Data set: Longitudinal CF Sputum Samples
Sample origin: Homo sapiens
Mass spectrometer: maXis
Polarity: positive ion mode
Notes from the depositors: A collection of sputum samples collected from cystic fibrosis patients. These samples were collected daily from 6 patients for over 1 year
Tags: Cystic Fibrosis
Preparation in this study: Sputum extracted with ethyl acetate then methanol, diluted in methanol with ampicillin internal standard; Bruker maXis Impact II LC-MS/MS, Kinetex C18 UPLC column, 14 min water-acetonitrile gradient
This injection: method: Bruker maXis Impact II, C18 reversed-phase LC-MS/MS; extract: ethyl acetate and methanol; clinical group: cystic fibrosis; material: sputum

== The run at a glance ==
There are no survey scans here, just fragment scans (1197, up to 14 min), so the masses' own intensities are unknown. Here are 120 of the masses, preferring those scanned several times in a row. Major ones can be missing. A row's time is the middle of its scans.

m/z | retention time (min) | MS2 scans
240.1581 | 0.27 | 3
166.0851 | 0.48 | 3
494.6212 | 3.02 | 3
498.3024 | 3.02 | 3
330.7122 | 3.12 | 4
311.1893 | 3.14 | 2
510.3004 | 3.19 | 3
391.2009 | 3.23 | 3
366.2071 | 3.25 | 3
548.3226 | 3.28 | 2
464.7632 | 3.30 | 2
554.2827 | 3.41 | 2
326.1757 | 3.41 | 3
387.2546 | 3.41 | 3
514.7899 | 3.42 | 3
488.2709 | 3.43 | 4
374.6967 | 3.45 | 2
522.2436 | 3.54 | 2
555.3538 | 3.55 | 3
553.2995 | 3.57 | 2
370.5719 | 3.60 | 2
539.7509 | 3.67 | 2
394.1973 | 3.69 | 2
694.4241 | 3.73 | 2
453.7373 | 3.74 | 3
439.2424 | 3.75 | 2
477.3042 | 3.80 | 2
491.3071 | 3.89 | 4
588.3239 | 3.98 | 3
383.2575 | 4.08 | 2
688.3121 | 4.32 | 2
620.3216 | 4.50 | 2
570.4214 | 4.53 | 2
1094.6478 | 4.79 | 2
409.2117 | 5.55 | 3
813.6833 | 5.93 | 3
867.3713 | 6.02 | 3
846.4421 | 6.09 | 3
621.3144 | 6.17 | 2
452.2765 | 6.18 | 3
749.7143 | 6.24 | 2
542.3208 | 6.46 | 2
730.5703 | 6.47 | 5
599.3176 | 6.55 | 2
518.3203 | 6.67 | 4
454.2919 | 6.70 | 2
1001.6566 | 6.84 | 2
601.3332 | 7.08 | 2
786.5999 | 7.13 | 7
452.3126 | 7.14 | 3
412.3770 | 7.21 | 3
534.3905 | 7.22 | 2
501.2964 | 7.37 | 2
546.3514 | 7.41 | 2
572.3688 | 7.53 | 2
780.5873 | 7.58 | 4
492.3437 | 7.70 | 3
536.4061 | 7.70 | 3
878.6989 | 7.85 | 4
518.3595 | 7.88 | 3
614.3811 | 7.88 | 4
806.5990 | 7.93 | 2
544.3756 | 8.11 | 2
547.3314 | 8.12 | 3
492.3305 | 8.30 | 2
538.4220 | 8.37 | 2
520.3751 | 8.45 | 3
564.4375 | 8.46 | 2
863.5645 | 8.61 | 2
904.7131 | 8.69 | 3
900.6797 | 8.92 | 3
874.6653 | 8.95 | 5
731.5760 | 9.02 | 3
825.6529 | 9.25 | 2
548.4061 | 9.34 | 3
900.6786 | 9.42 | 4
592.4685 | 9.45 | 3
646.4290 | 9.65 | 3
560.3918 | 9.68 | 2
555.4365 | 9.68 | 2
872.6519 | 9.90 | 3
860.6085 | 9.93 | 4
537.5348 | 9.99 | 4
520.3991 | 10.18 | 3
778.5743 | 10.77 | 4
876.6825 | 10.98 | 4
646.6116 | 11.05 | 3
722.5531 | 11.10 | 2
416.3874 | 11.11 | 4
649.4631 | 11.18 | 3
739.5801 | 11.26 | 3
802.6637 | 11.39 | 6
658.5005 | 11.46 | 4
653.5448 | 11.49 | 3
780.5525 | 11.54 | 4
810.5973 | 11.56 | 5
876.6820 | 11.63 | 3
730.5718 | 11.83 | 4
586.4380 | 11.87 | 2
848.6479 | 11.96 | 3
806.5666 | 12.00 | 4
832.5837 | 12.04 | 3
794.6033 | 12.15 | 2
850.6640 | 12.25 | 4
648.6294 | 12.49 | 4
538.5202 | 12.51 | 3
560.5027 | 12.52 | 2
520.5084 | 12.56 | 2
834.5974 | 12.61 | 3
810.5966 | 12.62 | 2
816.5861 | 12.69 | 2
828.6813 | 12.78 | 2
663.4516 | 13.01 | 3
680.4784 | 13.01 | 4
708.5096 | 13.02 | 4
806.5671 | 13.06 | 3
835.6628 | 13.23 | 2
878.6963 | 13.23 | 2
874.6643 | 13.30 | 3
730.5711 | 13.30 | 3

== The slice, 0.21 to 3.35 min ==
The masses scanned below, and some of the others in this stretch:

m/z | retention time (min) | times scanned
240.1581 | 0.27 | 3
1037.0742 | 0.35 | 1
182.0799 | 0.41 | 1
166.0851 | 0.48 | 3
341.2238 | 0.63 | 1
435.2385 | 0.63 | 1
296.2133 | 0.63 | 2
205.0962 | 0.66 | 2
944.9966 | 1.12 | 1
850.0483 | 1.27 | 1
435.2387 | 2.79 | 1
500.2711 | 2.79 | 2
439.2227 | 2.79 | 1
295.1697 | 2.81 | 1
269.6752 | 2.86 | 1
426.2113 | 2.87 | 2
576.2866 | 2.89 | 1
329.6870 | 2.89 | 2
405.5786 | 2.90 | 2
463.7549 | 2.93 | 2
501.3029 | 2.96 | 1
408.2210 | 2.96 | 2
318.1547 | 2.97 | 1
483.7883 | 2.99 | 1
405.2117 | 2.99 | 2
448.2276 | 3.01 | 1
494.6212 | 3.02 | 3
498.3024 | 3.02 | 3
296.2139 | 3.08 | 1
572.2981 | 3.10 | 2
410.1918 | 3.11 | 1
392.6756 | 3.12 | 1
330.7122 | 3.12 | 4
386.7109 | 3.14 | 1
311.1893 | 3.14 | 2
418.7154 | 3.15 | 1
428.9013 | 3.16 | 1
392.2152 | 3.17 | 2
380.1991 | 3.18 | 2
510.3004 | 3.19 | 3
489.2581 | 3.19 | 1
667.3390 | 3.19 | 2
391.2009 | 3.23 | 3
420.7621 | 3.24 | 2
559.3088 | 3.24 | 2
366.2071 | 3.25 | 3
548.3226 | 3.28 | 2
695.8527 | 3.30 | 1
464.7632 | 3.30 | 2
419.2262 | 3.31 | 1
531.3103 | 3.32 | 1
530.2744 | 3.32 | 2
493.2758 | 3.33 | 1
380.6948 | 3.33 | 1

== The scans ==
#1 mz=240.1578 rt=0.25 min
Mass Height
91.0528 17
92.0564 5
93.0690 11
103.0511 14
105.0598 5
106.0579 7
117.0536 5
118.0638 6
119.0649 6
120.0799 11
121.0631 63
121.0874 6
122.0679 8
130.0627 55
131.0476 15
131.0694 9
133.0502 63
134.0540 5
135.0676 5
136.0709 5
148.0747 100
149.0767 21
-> [M+H]+ of C13H21NO3, probably Salbutamol, CC(C)(C)NCC(O)c1ccc(O)c(CO)c1. Some main peaks are unassigned, so the spectrum may be mixed.

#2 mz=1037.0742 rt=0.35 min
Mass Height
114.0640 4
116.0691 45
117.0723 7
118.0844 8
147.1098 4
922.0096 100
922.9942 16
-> By mass alone: 118.0844 C5H12NO2+, 116.0691 C5H10NO2+.

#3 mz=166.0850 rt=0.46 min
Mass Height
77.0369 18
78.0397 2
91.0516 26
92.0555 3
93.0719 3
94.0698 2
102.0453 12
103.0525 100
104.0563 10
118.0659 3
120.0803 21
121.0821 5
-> [M+H]+ of C9H11NO2; best candidate, uncertain: Phenylalanine, NC(Cc1ccccc1)C(=O)O. (p = 0.68).
Structure candidates for C9H11NO2 [M+H]+, most likely first:
- Phenylalanine, NC(Cc1ccccc1)C(=O)O (68%)
- other (32%)
Peak formulas, by exact mass:
- 120.0803 = C8H10N+
- 103.0525 = C8H7+
- 102.0453 = C8H6+•
- 77.0369 = C6H5+

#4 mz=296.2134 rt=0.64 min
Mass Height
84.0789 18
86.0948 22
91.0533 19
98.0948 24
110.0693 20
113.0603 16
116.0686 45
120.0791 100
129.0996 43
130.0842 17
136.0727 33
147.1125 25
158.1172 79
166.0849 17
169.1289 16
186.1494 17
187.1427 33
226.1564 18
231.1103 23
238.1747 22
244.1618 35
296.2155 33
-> By mass alone: 120.0791 C8H10N+, 98.0948 C6H12N+, 91.0533 C7H7+, 86.0948 C5H12N+. Commonly read as 120.0791 (phenylalanine immonium), 91.0533 (benzyl or tropylium), 86.0948 (leucine or isoleucine immonium), though other structures fit.

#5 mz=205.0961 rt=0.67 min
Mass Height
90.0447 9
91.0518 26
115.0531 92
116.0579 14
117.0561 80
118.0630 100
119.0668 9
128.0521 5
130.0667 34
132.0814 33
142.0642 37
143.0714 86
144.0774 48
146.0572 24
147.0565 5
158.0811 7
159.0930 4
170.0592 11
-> Likely formula C11H12N2O2 ([M+H]+, ion C11H13N2O2+). This scan alone may not settle the call. (p = 0.74).
Structure candidates for C11H12N2O2 [M+H]+, most likely first:
- Tryptophan, NC(Cc1c[nH]c2ccccc12)C(=O)O (11%)
- other (89%)
Peak formulas, by exact mass:
- 170.0592 = C11H8NO+
- 143.0714 = C10H9N+•
- 142.0642 = C10H8N+
- 117.0561 = C8H7N+•
- 115.0531 = C9H7+

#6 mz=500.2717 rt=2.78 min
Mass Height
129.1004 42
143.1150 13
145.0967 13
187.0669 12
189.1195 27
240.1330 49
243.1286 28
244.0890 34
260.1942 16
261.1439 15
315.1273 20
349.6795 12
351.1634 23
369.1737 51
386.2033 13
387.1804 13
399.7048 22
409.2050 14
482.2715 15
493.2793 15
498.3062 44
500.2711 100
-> Precursor loses C3H9NO2 to 409.2050.

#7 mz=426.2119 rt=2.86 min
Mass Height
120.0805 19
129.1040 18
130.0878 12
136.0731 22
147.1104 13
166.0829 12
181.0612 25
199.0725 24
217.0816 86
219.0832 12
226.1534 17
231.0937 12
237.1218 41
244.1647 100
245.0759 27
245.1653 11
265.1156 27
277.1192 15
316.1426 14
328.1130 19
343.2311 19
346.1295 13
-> Tentative composition C22H28N5O4+. This scan alone may not settle the call. (p = 0.67).
Peak formulas, by exact mass:
- 346.1295 = C21H18N2O3+•
- 328.1130 = C16H16N4O4+•
- 316.1426 = C20H18N3O+
- 277.1192 = C19H17O2+
- 265.1156 = C13H17N2O4+
- 245.0759 = C12H11N3O3+•
- 237.1218 = C12H17N2O3+
- 231.0937 = C7H13N5O4+•
- 226.1534 = C11H20N3O2+
- 217.0816 = C11H11N3O2+•
- 181.0612 = C11H7N3+•
- 166.0829 = C7H10N4O+•
- 136.0731 = C6H8N4+•
- 120.0805 = C8H10N+

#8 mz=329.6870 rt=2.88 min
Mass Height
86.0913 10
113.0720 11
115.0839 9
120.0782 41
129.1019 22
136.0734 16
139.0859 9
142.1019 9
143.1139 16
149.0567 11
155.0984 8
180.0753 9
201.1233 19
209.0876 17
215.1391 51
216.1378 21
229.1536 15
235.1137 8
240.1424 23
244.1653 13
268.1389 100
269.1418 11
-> By mass alone: 129.1019 C6H13N2O+.

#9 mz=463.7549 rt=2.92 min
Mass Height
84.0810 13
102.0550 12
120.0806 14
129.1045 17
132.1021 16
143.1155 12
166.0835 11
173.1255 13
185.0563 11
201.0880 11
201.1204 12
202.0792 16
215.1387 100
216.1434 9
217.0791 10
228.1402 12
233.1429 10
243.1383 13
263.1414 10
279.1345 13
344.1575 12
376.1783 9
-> By mass alone: 120.0806 C8H10N+, 102.0550 C4H8NO2+, 84.0810 C5H10N+.

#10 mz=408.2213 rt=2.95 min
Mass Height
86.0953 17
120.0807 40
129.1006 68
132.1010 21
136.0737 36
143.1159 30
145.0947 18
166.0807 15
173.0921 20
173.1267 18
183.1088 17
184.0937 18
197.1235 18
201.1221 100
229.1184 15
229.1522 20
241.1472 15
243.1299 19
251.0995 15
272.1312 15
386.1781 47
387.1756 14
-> By mass alone: 120.0807 C8H10N+, 86.0953 C5H12N+. Commonly read as 120.0807 (phenylalanine immonium), 86.0953 (leucine or isoleucine immonium), though other structures fit.

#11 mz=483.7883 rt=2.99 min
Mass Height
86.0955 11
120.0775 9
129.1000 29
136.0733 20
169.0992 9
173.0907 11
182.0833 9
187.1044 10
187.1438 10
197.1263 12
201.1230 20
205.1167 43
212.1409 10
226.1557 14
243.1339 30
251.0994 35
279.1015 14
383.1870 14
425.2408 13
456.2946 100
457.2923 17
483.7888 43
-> By mass alone: 169.0992 C13H13+, 86.0955 C5H12N+.

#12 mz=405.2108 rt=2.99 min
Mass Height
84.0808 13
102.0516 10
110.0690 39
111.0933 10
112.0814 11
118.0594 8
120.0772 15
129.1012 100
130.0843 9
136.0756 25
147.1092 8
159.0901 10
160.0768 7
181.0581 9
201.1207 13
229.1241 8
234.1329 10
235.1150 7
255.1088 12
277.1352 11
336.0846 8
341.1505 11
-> By mass alone: 159.0901 C10H11N2+, 136.0756 C8H10NO+, 84.0808 C5H10N+. Commonly read as 136.0756 (tyrosine immonium), though other structures fit.

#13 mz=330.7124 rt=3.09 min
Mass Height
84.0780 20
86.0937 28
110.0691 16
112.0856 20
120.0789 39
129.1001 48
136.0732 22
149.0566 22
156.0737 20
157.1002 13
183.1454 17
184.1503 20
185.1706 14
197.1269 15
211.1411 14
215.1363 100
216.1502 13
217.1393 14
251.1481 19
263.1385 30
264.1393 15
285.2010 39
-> By mass alone: 112.0856 C5H10N3+.

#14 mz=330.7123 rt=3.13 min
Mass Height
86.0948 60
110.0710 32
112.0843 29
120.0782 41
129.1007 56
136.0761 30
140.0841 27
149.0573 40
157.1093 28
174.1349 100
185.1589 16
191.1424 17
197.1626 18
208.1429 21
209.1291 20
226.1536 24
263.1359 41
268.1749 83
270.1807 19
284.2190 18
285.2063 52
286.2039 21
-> By mass alone: 86.0948 C5H12N+. Commonly read as 86.0948 (leucine or isoleucine immonium), though other structures fit.

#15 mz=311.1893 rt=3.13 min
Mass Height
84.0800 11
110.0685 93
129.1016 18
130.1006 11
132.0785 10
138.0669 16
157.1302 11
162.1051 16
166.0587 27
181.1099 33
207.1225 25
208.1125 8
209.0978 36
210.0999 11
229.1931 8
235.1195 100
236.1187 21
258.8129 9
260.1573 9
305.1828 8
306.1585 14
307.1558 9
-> By mass alone: 129.1016 C6H13N2O+, 84.0800 C5H10N+.

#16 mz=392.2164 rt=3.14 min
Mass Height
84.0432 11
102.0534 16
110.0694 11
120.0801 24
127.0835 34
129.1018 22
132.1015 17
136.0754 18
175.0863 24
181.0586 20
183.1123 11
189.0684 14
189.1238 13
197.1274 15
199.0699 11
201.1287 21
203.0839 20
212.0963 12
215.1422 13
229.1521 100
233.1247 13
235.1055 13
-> Likely formula C20H29N3O5 ([M+H]+, ion C20H30N3O5+). This scan alone may not settle the call. (p = 0.73).
Structure candidates for C20H29N3O5 [M+H]+, most likely first:
- Tyr-Pro-Ile, CCC(C)C(NC(=O)C1CCCN1C(=O)C(N)Cc1ccc(O)cc1)C(=O)O (15%)
- Tyr-Pro-Leu, CC(C)CC(NC(=O)C1CCCN1C(=O)C(N)Cc1ccc(O)cc1)C(=O)O (8%)
- other (77%)
Peak formulas, by exact mass:
- 235.1055 = C12H15N2O3+
- 229.1521 = C11H21N2O3+
- 215.1422 = C15H19O+
- 203.0839 = C16H11+
- 199.0699 = C8H11N2O4+
- 197.1274 = C10H17N2O2+
- 189.1238 = C11H15N3+•
- 189.0684 = C15H9+
- 183.1123 = C9H15N2O2+
- 181.0586 = C8H9N2O3+
- 175.0863 = C10H11N2O+
- 136.0754 = C8H10NO+
- 132.1015 = C6H14NO2+
- 129.1018 = C6H13N2O+
- 120.0801 = C8H10N+
- 110.0694 = C5H8N3+
- 102.0534 = C4H8NO2+
- 84.0432 = C4H6NO+

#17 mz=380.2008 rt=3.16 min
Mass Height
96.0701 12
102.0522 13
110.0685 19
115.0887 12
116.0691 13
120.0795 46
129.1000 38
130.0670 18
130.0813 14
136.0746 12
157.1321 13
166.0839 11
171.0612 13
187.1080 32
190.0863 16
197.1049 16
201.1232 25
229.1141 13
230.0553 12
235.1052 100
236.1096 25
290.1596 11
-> By mass alone: 120.0795 C8H10N+, 116.0691 C5H10NO2+. Commonly read as 120.0795 (phenylalanine immonium), though other structures fit.

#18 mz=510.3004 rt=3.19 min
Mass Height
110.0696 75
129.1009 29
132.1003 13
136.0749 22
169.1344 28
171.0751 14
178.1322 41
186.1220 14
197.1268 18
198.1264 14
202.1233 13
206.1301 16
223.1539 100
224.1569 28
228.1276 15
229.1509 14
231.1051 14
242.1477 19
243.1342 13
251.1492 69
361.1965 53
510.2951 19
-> Likely formula C23H39N7O6 ([M+H]+, ion C23H40N7O6+). (p = 0.82).
Peak formulas, by exact mass:
- 510.2951 = C23H40N7O6+ (precursor)
- 251.1492 = C12H19N4O2+
- 243.1342 = C12H15N6+
- 242.1477 = C11H20N3O3+
- 228.1276 = C5H18N5O5+
- 223.1539 = C11H19N4O+
- 198.1264 = C14H16N+
- 197.1268 = C10H17N2O2+
- 186.1220 = C8H16N3O2+
- 178.1322 = C10H16N3+
- 171.0751 = C7H11N2O3+
- 136.0749 = C8H10NO+
- 132.1003 = C6H14NO2+
- 129.1009 = C6H13N2O+
- 110.0696 = C5H8N3+

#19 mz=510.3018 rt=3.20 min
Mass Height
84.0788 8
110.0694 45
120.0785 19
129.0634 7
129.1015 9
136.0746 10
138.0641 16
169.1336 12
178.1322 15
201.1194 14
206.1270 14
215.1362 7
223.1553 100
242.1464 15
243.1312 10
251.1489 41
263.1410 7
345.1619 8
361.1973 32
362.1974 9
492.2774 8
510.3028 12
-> Likely formula C23H39N7O6 ([M+H]+, ion C23H40N7O6+). (p = 0.84).
Peak formulas, by exact mass:
- 510.3028 = C23H40N7O6+ (precursor)
- 251.1489 = C12H19N4O2+
- 243.1312 = C11H19N2O4+
- 223.1553 = C13H21NO2+•
- 206.1270 = C11H16N3O+
- 178.1322 = C10H16N3+
- 136.0746 = C8H10NO+
- 129.1015 = C6H13N2O+
- 110.0694 = C5H8N3+

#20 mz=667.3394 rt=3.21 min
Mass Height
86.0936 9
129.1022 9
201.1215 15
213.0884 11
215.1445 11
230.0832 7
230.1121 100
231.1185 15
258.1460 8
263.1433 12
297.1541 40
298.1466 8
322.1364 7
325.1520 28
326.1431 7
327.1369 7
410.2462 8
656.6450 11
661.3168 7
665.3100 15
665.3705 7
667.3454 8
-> By mass alone: 129.1022 C6H13N2O+.

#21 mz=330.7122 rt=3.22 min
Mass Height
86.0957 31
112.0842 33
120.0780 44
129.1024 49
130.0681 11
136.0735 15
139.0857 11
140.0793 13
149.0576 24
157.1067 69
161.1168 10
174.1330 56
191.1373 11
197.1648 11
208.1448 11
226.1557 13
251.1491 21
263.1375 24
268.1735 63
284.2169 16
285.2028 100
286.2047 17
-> By mass alone: 86.0957 C5H12N+. Commonly read as 86.0957 (leucine or isoleucine immonium), though other structures fit.

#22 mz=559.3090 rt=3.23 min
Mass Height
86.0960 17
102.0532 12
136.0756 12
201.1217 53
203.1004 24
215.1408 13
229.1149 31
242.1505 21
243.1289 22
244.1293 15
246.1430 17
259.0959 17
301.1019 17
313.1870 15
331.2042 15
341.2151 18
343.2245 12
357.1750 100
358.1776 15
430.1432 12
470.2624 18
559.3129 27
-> Tentative composition C24H43N6O9+. This scan alone may not settle the call. (p = 0.72).
Peak formulas, by exact mass:
- 470.2624 = C24H34N6O4+•
- 357.1750 = C15H25N4O6+
- 331.2042 = C13H27N6O4+
- 313.1870 = C16H27NO5+•
- 246.1430 = C10H20N3O4+
- 243.1289 = C6H19N4O6+
- 229.1149 = C8H15N5O3+•
- 215.1408 = C15H19O+
- 203.1004 = C8H15N2O4+
- 201.1217 = C9H17N2O3+
- 136.0756 = C8H10NO+
- 86.0960 = C5H12N+

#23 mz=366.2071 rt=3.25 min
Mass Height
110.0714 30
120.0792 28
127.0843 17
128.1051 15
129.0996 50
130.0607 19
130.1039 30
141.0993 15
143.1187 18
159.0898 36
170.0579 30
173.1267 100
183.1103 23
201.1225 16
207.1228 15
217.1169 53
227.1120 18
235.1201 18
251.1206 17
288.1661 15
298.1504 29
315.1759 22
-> By mass alone: 159.0898 C10H11N2+, 120.0792 C8H10N+. Commonly read as 159.0898 (tryptophan immonium), 120.0792 (phenylalanine immonium), though other structures fit.

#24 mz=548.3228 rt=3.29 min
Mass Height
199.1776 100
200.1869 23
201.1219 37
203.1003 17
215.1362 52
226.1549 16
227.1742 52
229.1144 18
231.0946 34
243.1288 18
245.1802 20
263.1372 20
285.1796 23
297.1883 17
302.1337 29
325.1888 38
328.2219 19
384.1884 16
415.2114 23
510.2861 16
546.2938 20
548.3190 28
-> Tentative composition C27H50NO8S+. This spectrum alone may not be enough to confirm it.

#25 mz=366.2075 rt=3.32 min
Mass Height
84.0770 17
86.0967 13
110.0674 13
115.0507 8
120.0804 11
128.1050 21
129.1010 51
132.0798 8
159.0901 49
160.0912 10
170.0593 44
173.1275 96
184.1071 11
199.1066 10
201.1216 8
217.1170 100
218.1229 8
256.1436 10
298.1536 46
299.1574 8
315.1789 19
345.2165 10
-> By mass alone: 159.0901 C10H11N2+, 132.0798 C9H10N+, 120.0804 C8H10N+, 86.0967 C5H12N+. Commonly read as 159.0901 (tryptophan immonium), though other structures fit.

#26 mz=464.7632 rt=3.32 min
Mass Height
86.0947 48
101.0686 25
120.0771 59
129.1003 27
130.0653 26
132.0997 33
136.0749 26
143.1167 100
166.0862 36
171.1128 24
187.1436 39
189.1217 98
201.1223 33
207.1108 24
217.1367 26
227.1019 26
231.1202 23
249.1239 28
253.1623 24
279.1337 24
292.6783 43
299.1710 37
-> By mass alone: 136.0749 C8H10NO+, 86.0947 C5H12N+. Commonly read as 136.0749 (tyrosine immonium), 86.0947 (leucine or isoleucine immonium), though other structures fit.

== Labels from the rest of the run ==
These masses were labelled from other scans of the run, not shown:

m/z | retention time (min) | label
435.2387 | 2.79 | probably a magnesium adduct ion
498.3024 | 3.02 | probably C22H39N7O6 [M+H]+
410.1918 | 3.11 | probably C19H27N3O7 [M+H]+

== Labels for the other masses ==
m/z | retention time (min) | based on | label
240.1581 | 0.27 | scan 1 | likely Salbutamol, C13H21NO3 [M+H]+ (the spectrum may be mixed)
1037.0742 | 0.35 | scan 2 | unlabelled
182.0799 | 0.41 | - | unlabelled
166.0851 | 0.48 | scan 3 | tentatively Phenylalanine, C9H11NO2 [M+H]+
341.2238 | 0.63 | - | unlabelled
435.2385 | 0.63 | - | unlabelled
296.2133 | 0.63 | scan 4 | unlabelled
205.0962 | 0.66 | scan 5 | probably C11H12N2O2 [M+H]+
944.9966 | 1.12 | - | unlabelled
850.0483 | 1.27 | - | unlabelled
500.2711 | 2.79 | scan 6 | unlabelled
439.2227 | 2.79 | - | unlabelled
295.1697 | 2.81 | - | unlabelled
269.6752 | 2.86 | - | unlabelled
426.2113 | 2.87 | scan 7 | tentatively C22H28N5O4+
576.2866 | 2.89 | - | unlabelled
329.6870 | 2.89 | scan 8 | unlabelled
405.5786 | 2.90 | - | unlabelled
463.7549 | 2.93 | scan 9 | unlabelled
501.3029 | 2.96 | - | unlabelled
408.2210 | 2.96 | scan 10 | unlabelled
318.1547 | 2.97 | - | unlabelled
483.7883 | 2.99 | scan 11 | unlabelled
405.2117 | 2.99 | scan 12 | unlabelled
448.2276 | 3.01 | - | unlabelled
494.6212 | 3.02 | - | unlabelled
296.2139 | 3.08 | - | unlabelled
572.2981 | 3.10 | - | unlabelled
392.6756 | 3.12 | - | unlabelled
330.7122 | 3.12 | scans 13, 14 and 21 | unlabelled
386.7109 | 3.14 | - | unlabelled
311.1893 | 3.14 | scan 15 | unlabelled
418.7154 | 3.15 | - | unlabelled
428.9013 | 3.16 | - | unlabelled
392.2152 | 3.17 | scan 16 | probably C20H29N3O5 [M+H]+
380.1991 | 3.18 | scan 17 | unlabelled
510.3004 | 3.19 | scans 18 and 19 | probably C23H39N7O6 [M+H]+
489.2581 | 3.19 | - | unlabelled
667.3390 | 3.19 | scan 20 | unlabelled
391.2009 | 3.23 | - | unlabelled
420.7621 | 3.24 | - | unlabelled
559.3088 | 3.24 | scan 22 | tentatively C24H43N6O9+
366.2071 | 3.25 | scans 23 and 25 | unlabelled
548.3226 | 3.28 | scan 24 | tentatively C27H50NO8S+
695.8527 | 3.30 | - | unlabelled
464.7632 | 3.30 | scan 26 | unlabelled
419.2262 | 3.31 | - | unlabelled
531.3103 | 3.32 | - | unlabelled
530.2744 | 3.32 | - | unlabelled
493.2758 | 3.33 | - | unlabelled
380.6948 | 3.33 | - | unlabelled